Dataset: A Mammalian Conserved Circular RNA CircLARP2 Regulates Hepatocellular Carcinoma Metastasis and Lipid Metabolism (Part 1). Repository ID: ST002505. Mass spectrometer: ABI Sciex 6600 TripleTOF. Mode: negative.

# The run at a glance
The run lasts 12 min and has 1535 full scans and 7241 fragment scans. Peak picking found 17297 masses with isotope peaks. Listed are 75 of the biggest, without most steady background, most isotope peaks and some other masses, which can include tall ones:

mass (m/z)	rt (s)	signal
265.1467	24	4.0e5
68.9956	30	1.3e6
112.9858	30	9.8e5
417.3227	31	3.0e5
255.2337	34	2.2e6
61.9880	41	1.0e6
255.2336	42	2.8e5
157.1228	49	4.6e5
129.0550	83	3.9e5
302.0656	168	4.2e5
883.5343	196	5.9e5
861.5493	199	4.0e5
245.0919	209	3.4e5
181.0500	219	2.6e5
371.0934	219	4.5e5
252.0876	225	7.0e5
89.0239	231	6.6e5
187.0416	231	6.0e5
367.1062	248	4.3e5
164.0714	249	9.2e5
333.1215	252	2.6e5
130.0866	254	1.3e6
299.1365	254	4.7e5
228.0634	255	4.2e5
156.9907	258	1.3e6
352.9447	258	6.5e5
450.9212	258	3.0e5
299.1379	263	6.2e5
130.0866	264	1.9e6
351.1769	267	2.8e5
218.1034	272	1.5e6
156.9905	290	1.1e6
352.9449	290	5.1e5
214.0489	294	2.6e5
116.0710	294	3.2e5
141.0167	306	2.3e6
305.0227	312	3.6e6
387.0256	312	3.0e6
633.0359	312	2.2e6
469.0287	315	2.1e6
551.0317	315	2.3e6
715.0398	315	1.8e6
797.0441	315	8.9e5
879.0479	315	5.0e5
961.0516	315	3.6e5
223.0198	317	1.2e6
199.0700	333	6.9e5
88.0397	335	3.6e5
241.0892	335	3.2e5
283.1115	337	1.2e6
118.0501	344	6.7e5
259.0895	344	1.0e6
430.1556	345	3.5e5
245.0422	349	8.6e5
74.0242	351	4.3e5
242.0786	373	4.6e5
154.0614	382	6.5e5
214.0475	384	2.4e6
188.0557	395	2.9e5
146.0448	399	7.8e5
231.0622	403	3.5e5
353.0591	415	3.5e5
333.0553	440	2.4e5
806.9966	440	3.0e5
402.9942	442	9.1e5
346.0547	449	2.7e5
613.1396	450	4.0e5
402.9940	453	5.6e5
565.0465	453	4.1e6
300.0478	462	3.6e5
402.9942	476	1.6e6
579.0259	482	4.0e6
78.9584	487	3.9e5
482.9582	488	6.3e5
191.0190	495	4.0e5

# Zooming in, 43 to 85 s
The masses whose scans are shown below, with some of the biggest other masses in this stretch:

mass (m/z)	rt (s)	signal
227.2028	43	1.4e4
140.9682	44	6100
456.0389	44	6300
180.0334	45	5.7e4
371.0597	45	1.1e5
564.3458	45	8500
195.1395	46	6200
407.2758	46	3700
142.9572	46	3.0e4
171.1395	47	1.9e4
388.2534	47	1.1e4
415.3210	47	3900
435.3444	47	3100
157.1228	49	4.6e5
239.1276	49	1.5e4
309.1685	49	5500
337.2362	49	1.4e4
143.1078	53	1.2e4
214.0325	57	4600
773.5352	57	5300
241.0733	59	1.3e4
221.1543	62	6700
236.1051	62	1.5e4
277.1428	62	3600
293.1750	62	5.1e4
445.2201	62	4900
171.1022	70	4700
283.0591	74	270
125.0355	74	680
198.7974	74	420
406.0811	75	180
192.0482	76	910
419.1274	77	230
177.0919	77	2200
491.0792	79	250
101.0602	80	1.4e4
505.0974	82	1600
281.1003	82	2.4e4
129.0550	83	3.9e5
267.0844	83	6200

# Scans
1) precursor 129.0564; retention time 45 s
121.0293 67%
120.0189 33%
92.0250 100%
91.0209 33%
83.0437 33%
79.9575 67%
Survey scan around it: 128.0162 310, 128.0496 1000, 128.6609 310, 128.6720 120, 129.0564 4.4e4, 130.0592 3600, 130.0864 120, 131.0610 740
Ion formula C6H9O3-; adduct and structure open. This scan alone may not settle the call. Much of the strong signal is not assigned to this ion.

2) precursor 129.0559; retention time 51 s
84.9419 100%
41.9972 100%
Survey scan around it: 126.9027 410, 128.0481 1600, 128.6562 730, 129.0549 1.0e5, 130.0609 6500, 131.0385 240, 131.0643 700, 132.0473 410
Ion formula C6H9O3-; adduct and structure open. This scan alone may not settle the call. Much of the strong signal is not assigned to this ion.

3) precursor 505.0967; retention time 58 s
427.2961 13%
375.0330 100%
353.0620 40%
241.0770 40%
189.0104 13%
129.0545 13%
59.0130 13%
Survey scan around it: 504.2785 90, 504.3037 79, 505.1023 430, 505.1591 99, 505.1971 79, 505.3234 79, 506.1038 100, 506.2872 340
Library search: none. Candidate ion formulas, none certain: C16H26O16P-, score 0.52. Low-mass fragments fit 59.0130 C2H3O2-.

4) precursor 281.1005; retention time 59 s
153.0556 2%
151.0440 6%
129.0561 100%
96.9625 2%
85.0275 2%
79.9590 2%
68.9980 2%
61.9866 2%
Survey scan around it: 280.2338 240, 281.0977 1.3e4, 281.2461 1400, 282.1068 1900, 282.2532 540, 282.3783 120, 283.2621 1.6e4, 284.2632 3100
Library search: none. No confident formula.

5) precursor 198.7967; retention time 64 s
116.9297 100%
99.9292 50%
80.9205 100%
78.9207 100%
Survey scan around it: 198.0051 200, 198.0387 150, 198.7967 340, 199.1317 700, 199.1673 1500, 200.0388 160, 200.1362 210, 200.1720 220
Likely inorganic or metal-containing ion. Confidence 0.80. The spectrum may be mixed.

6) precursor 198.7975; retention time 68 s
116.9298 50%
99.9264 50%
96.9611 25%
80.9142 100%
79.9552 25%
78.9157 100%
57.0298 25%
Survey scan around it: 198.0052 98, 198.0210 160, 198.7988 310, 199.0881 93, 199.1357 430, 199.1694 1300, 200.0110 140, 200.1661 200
Likely inorganic or metal-containing ion. Confidence 0.80. The spectrum may be mixed.

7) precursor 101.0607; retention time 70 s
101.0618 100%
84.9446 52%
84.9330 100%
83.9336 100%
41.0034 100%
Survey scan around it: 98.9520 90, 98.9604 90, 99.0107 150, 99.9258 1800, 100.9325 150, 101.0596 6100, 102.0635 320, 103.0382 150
Ion formula C5H9O2-; adduct and structure open.

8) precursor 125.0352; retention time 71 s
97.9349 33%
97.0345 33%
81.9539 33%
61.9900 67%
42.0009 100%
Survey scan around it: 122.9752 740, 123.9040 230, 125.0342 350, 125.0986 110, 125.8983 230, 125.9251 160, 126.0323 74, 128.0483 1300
Best ion formula, uncertain: C5H5N2O2-. Much of the strong signal is not assigned to this ion.

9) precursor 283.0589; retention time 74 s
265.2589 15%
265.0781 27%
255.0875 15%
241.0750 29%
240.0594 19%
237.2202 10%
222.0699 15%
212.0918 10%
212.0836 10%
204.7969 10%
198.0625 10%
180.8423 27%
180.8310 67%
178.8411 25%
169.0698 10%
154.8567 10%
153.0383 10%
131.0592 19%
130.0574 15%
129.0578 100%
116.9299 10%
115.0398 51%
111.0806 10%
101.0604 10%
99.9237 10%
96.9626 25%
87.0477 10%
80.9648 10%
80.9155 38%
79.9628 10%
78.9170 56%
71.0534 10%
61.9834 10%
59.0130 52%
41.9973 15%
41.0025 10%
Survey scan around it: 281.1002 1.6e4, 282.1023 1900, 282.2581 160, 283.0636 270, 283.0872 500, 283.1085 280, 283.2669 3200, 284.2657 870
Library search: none. No confident formula. Low-mass fragments fit 115.0398 C5H7O3-, 59.0130 C2H3O2-, 41.0025 C2HO-.

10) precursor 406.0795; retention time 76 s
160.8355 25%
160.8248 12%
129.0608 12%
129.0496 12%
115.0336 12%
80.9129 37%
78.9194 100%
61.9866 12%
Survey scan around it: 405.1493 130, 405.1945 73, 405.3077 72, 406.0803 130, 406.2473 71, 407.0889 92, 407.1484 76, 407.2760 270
Likely inorganic or metal-containing ion. Confidence 0.65. The spectrum may be mixed.

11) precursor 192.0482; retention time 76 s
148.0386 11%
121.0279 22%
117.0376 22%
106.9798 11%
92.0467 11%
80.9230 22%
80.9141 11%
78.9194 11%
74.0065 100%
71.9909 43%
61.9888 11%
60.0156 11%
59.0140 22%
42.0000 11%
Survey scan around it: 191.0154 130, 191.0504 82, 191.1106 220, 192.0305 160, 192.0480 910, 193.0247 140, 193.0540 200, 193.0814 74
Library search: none. Candidate ion formulas, none certain: C10H10NOS-, score 0.32.

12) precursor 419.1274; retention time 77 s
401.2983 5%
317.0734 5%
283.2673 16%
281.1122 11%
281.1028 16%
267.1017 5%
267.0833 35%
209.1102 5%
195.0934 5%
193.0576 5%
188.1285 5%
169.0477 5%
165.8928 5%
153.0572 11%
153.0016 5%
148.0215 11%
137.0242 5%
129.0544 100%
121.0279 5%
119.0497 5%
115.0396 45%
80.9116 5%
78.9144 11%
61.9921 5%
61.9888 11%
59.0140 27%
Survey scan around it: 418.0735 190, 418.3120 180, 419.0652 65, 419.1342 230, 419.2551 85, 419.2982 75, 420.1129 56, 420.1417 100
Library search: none. Candidate ion formulas, none certain: C20H23N2O6S-, score 0.38. Low-mass fragments fit 115.0396 C5H7O3-, 59.0140 C2H3O2-.

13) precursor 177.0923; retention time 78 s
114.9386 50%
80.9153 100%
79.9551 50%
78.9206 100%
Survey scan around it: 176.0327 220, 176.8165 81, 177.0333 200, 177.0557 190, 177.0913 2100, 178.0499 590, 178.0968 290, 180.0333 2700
Best ion formula, uncertain: C11H13O2-. Much of the strong signal is not assigned to this ion.

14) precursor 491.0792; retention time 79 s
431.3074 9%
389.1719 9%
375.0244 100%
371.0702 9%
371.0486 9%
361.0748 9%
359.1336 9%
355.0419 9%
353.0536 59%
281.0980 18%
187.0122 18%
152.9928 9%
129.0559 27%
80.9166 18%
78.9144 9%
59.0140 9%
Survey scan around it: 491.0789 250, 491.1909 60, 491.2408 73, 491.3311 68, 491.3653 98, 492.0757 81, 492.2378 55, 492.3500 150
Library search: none. Candidate ion formulas, none certain: C18H23N2O10S2-, score 0.13. Low-mass fragments fit 59.0140 C2H3O2-. The spectrum may be mixed.

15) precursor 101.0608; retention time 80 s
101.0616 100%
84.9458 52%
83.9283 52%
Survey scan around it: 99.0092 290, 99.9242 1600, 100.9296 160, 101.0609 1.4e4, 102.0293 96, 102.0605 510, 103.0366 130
Ion formula C5H9O2-; adduct and structure open. This scan alone may not settle the call.

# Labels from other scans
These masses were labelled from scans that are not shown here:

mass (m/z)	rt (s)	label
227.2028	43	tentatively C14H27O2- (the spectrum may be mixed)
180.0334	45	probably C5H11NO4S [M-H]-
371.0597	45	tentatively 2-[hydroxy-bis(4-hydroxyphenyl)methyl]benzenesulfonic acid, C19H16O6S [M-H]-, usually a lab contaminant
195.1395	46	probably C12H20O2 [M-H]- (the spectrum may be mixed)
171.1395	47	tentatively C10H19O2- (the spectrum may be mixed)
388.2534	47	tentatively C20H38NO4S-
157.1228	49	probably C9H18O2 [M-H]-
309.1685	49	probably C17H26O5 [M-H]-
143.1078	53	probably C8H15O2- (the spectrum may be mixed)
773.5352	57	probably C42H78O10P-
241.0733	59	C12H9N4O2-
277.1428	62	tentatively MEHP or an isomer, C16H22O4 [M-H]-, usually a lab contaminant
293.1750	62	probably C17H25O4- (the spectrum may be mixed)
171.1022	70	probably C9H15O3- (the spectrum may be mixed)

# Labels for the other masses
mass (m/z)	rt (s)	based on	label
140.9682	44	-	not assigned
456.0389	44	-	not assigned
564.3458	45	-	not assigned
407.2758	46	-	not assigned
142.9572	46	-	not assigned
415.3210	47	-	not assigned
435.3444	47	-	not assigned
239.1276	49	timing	probably [M-H+CH3COONa]- of the molecule that gives 157.1228 (C9H18O2)
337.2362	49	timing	probably [2M+Na-2H]- of the molecule that gives 157.1228 (C9H18O2)
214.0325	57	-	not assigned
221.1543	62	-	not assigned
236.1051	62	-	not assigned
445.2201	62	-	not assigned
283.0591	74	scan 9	not assigned
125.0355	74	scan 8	tentatively C5H5N2O2- (the spectrum may be mixed)
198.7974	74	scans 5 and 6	probably an inorganic or metal-containing ion
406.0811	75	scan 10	probably an inorganic or metal-containing ion
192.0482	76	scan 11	not assigned
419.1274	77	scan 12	not assigned
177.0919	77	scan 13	tentatively C11H13O2- (the spectrum may be mixed)
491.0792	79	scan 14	not assigned
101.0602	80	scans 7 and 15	probably C5H9O2-
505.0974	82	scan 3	not assigned
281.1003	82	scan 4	not assigned
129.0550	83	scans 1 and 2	probably C6H9O3- (the spectrum may be mixed)
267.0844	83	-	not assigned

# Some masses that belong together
- At 49 s, 3 masses probably come from one molecule, C9H18O2: 157.1228 [M-H]-, 239.1276 [M-H+CH3COONa]- and 337.2362 [2M+Na-2H]-.